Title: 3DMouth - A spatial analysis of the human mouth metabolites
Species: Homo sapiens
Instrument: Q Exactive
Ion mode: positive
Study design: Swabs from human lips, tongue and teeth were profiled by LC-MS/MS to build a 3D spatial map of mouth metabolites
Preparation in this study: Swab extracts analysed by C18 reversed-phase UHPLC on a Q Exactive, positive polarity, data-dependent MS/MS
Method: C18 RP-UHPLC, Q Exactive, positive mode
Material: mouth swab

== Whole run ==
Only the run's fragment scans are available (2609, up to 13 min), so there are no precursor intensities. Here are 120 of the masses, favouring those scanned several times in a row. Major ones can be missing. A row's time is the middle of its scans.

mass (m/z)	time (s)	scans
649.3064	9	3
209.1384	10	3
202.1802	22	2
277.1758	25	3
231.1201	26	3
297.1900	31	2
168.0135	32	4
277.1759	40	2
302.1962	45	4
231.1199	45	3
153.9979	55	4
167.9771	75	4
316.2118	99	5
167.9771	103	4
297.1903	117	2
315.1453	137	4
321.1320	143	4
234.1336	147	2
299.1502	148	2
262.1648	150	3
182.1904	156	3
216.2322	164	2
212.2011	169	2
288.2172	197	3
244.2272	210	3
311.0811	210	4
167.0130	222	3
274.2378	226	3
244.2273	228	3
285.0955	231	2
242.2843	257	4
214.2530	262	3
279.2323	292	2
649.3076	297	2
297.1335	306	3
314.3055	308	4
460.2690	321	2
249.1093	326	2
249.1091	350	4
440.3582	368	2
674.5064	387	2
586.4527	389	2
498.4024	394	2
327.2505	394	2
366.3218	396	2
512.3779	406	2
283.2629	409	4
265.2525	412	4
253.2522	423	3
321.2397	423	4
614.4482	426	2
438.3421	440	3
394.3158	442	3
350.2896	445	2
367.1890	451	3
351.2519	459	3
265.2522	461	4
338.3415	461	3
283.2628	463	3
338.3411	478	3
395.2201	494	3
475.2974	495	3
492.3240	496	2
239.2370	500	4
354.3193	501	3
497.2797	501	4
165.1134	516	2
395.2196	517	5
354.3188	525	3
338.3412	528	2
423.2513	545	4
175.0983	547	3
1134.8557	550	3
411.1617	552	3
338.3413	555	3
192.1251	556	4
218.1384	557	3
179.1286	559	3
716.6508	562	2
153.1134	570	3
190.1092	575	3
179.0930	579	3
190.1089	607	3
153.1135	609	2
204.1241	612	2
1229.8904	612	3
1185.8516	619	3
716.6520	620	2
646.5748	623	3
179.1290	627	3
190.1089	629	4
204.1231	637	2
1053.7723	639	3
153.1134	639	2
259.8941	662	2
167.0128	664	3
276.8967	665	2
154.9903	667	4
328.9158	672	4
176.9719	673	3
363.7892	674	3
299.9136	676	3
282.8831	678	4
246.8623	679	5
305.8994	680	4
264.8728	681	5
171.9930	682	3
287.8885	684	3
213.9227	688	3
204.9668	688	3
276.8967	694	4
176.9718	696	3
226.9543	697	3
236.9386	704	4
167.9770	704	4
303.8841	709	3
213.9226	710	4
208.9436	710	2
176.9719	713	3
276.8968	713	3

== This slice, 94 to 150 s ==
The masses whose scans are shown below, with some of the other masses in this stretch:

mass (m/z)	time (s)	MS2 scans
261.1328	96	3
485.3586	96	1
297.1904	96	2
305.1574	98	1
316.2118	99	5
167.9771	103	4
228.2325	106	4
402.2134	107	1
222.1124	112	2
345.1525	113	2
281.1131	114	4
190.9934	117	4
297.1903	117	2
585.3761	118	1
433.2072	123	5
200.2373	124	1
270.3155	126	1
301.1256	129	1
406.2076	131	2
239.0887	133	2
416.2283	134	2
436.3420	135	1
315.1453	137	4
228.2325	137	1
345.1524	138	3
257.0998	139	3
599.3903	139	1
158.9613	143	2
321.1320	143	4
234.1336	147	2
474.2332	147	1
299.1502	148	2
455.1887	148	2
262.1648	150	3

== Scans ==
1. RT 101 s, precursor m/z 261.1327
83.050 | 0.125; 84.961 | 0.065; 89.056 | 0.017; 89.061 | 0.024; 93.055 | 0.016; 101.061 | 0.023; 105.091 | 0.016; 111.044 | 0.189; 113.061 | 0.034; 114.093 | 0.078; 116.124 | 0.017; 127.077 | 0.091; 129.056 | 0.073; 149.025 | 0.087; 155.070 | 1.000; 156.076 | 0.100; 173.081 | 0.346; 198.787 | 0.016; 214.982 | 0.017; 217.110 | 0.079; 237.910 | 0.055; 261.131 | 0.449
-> Reads as magnesium adduct ion (MgC12H19N3O2+).

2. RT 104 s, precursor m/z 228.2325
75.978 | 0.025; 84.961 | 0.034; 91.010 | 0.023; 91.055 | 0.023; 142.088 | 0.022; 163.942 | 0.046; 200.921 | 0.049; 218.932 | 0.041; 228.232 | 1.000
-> Reads as inorganic or metal-containing ion.

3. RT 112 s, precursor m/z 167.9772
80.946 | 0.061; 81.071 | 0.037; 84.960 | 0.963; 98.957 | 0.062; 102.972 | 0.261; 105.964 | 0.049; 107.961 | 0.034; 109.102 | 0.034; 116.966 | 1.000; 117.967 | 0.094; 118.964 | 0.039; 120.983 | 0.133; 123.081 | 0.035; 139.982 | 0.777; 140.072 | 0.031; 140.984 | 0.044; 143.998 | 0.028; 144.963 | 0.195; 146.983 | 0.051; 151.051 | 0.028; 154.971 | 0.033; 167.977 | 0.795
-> Reads as inorganic or metal-containing ion.

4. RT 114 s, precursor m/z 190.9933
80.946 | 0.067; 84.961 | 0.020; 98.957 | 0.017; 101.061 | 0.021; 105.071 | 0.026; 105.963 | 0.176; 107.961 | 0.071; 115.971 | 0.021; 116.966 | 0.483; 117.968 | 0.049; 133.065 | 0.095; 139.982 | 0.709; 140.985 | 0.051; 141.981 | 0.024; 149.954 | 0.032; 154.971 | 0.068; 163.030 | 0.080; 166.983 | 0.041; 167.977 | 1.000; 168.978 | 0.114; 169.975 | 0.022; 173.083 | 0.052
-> Reads as inorganic or metal-containing ion.

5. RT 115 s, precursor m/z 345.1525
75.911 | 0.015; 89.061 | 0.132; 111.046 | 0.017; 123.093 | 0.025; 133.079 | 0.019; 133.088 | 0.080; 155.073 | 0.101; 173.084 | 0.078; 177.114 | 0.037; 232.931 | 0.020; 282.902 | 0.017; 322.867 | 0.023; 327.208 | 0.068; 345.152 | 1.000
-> Ion formula probably C14H26NaO8+. This ion alone may not settle the call.

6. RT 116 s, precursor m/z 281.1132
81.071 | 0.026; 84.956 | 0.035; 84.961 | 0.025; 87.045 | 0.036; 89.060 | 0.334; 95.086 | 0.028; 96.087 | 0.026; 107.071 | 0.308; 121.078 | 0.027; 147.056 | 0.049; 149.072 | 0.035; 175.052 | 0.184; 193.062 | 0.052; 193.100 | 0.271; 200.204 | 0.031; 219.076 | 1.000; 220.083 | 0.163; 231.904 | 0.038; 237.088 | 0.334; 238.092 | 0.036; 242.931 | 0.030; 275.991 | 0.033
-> Low-mass fragments fit 107.071 C4H11O3+, 89.060 C4H9O2+.

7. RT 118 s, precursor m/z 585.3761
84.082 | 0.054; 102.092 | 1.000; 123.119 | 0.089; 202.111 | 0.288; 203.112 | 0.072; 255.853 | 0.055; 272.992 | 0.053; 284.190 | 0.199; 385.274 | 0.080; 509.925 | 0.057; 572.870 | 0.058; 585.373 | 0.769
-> Ion formula probably C30H53N2O9+.
Candidates for C30H52N2O9 [M+H]+, with the chance of each:
  CC1(C)CC(OC(=O)CCC(=O)OC2CC(C)(C)N(CCOC(=O)CCC(=O)O)C(C)(C)C2)CC(C)(C)N1CCO (in silico): 0.10
  other: 0.90
Peak formulas, by exact mass:
  585.373 = C30H53N2O9+ (precursor)
  385.274 = C20H37N2O5+
  123.119 = C9H15+
  102.092 = C5H12NO+
  84.082 = C5H10N+

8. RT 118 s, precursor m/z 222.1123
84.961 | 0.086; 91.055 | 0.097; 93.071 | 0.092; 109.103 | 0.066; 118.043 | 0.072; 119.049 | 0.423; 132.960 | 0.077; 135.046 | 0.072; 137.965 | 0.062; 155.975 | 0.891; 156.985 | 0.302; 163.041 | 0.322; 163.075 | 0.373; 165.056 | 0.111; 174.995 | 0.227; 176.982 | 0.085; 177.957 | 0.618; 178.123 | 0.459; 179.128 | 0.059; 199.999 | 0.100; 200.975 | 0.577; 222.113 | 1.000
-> Composition C12H16NO3+; not identified further. Some main peaks are unassigned, so the spectrum may be mixed.

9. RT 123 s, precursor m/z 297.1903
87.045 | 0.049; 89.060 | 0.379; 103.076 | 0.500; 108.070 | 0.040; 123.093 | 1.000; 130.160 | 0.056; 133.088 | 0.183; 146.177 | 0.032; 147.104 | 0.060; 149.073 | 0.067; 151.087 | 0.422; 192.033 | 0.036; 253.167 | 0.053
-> Ion formula probably C13H29O7+. Some main peaks are unassigned, so the spectrum may be mixed.

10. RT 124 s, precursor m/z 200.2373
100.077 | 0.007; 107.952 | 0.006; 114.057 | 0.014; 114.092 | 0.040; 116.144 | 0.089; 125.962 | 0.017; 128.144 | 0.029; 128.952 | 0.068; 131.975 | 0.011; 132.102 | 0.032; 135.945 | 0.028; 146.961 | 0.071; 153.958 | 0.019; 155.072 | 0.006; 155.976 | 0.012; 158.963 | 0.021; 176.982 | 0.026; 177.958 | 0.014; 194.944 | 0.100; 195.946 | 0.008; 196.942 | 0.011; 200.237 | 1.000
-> Ion formula probably C13H30N+. A better scan would help confirm this.

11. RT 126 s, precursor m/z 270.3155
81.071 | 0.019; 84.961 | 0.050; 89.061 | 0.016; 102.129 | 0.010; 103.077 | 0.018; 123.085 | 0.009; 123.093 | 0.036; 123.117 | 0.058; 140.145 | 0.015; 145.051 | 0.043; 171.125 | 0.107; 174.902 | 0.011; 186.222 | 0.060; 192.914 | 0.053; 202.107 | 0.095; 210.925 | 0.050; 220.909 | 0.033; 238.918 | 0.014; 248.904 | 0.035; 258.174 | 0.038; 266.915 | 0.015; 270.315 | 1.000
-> Ion formula probably C18H40N+. A better scan would help confirm this.

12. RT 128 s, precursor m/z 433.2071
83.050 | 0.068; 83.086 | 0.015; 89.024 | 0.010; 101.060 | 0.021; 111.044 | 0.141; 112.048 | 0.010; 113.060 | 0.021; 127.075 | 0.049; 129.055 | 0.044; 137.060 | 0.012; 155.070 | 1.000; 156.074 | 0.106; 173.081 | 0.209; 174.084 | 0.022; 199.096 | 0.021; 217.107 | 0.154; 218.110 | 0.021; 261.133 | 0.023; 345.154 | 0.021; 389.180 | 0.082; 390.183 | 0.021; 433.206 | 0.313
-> Tentatively 1,4,7,14,17,20-hexaoxacyclohexacosane-8,13,21,26-tetrone, O=C1CCCCC(=O)OCCOCCOC(=O)CCCCC(=O)OCCOCCO1 (C20H32O10, [M+H]+). Class: Carboxylic acids and derivatives.
Candidates for C20H32O10 [M+H]+, with the chance of each:
  1,4,7,14,17,20-hexaoxacyclohexacosane-8,13,21,26-tetrone, O=C1CCCCC(=O)OCCOCCOC(=O)CCCCC(=O)OCCOCCO1: 0.67
  other: 0.33
Peak formulas, by exact mass:
  433.206 = C20H33O10+ (precursor)
  389.180 = C18H29O9+ loss of C2H4O
  217.107 = C10H17O5+
  173.081 = C8H13O4+
  155.070 = C8H11O3+
  129.055 = C6H9O3+
  127.075 = C7H11O2+
  111.044 = C6H7O2+
  83.050 = C5H7O+

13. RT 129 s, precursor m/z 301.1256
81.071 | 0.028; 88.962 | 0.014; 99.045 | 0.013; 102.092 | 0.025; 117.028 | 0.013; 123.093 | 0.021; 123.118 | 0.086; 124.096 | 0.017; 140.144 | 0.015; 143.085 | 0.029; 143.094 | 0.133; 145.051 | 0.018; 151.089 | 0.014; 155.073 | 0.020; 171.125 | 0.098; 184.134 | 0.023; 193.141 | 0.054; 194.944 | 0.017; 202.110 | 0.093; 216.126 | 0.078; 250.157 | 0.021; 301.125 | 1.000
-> Composition C12H22NaO7+; not identified further. This ion alone may not settle the call.

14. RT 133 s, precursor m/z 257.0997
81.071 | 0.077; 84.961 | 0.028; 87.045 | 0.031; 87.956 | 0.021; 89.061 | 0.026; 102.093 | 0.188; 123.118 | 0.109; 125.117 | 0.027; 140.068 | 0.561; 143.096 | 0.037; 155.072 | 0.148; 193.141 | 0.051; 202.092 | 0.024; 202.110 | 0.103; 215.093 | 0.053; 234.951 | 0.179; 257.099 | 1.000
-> Ion formula probably C10H18NaO6+. This ion alone may not settle the call.

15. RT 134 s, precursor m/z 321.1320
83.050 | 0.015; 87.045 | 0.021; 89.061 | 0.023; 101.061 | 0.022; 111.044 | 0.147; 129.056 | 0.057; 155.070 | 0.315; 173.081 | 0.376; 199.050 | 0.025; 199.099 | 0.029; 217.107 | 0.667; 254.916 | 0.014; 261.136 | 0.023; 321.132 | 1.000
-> Ion formula probably C12H26KO7+. This ion alone may not settle the call.
Peak formulas, by exact mass:
  321.132 = C12H26KO7+ (precursor)
  217.107 = C10H17O5+
  199.099 = C10H15O4+
  173.081 = C8H13O4+
  155.070 = C8H11O3+
  129.056 = C6H9O3+
  111.044 = C6H7O2+

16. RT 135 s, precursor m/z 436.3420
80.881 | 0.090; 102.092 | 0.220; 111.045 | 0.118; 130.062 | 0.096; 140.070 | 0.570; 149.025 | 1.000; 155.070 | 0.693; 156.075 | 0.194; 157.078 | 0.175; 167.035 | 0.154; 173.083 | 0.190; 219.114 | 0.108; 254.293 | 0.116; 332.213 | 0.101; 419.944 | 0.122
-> Ion formula probably C26H46NO4+. A better scan would help confirm this.
Peak formulas, by exact mass:
  173.083 = C8H13O4+
  167.035 = C8H7O4+
  155.070 = C8H11O3+
  149.025 = C8H5O3+
  111.045 = C6H7O2+
  102.092 = C5H12NO+

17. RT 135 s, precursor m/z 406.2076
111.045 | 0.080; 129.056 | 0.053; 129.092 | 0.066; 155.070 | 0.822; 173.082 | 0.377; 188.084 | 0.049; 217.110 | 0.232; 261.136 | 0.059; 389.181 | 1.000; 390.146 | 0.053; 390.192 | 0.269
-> Tentatively 1,4,7,14,17-pentaoxacyclotricosane-8,13,18,23-tetrone, O=C1CCCCC(=O)OCCOC(=O)CCCCC(=O)OCCOCCO1 or a related isomer (C18H28O9, [M+NH4]+). Class: Carboxylic acids and derivatives.
Candidates for C18H28O9 [M+NH4]+, with the chance of each:
  1,4,7,14,17-pentaoxacyclotricosane-8,13,18,23-tetrone, O=C1CCCCC(=O)OCCOC(=O)CCCCC(=O)OCCOCCO1: 0.38
  other: 0.62
Peak formulas, by exact mass:
  389.181 = C18H29O9+ loss of NH3
  261.136 = C12H21O6+ loss of C6H11NO3
  217.110 = C10H17O5+ loss of C8H15NO4
  173.082 = C8H13O4+
  155.070 = C8H11O3+
  129.092 = C7H13O2+
  129.056 = C6H9O3+
  111.045 = C6H7O2+

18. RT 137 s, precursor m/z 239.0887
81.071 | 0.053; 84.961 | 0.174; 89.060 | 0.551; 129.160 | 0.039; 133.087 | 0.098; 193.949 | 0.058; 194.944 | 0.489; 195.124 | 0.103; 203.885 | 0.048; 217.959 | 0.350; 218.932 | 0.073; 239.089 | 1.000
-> Composition C10H16NaO5+; not identified further. This ion alone may not settle the call.

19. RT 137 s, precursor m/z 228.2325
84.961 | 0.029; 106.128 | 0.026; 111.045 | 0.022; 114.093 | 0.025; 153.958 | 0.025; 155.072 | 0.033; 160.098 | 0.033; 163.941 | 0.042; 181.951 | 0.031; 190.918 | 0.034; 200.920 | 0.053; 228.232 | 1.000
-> Ion formula probably C14H30NO+. A better scan would help confirm this.

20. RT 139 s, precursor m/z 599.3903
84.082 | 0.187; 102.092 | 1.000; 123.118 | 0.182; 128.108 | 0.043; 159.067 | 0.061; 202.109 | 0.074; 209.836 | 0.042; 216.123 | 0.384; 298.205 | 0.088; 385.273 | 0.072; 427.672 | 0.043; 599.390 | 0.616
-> Low-mass fragments fit 123.118 C9H15+, 84.082 C5H10N+.

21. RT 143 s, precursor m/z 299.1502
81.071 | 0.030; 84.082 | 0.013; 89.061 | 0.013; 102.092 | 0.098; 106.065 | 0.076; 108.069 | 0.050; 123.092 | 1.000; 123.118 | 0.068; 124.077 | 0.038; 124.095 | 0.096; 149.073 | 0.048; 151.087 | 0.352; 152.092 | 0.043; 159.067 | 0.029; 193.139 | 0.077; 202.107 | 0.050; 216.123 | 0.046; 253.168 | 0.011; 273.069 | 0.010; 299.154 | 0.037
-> Low-mass fragments fit 123.118 C9H15+, 106.065 C7H8N+.

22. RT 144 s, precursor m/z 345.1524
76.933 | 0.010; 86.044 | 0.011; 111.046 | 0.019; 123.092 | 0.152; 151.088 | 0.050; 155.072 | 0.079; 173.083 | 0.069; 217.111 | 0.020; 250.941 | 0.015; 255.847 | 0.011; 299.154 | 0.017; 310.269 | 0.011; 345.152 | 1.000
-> Ion formula probably C14H26NaO8+. A better scan would help confirm this.

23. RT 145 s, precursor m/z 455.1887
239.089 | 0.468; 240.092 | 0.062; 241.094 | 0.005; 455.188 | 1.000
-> Ion formula probably C20H32NaO10+. This ion alone may not settle the call.

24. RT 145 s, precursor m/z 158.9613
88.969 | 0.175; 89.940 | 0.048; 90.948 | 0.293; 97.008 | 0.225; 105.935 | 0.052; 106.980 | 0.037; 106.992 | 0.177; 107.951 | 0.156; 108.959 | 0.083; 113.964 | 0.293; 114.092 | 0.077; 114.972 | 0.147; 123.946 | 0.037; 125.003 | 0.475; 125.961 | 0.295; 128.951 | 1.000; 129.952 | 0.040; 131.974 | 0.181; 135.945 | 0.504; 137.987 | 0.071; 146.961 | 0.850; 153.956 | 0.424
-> Reads as salt cluster ion.

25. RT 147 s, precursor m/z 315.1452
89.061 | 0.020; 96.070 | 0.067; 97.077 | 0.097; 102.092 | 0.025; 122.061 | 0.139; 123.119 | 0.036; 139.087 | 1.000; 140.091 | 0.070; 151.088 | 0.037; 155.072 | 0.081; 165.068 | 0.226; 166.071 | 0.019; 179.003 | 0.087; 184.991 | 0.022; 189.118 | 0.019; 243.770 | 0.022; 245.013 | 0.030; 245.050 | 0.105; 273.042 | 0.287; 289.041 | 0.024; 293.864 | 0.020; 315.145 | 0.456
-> Low-mass fragments fit 97.077 C5H9N2+. Candidate ion formulas, none certain: C16H19N4O3+ 0.23.

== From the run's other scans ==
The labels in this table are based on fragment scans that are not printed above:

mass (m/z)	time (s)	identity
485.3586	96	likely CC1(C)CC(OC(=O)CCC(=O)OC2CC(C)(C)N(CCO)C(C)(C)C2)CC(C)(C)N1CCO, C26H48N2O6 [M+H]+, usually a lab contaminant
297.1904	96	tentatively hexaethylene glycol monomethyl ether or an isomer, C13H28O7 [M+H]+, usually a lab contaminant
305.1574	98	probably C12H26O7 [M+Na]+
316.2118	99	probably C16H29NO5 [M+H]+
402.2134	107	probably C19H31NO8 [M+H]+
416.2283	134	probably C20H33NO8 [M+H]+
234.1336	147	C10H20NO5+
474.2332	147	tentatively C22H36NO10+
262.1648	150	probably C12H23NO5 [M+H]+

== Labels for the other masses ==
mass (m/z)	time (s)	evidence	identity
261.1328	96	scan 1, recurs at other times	probably a magnesium adduct ion (perhaps background, or a peak's tail)
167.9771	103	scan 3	probably an inorganic or metal-containing ion
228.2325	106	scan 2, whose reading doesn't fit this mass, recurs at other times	unknown (perhaps background, or a peak's tail)
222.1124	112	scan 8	probably C12H16NO3+ (the spectrum may be mixed)
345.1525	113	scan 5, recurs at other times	tentatively C14H26NaO8+ (perhaps background, or a peak's tail)
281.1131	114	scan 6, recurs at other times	unknown (perhaps background, or a peak's tail)
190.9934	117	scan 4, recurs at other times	probably an inorganic or metal-containing ion (perhaps background, or a peak's tail)
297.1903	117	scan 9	tentatively C13H29O7+ (the spectrum may be mixed)
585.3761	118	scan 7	tentatively C30H53N2O9+
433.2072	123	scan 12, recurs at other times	tentatively 1,4,7,14,17,20-hexaoxacyclohexacosane-8,13,21,26-tetrone, C20H32O10 [M+H]+, usually a lab contaminant (perhaps background, or a peak's tail)
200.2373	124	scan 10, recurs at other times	tentatively C13H30N+ (perhaps background, or a peak's tail)
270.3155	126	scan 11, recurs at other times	tentatively C18H40N+ (perhaps background, or a peak's tail)
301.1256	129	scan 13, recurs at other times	probably C12H22NaO7+ (perhaps background, or a peak's tail)
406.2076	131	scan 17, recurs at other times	tentatively 1,4,7,14,17-pentaoxacyclotricosane-8,13,18,23-tetrone or an isomer, C18H28O9 [M+NH4]+, usually a lab contaminant (perhaps background, or a peak's tail)
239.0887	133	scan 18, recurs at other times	probably C10H16NaO5+ (perhaps background, or a peak's tail)
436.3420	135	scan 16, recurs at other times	tentatively C26H46NO4+ (perhaps background, or a peak's tail)
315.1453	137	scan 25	unknown
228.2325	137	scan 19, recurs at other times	tentatively C14H30NO+ (perhaps background, or a peak's tail)
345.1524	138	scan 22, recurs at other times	tentatively C14H26NaO8+ (perhaps background, or a peak's tail)
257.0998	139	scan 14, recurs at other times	tentatively C10H18NaO6+ (perhaps background, or a peak's tail)
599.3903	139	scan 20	unknown
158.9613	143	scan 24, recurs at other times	probably a salt cluster ion (perhaps background, or a peak's tail)
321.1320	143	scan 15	tentatively C12H26KO7+
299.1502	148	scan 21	unknown
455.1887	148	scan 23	tentatively C20H32NaO10+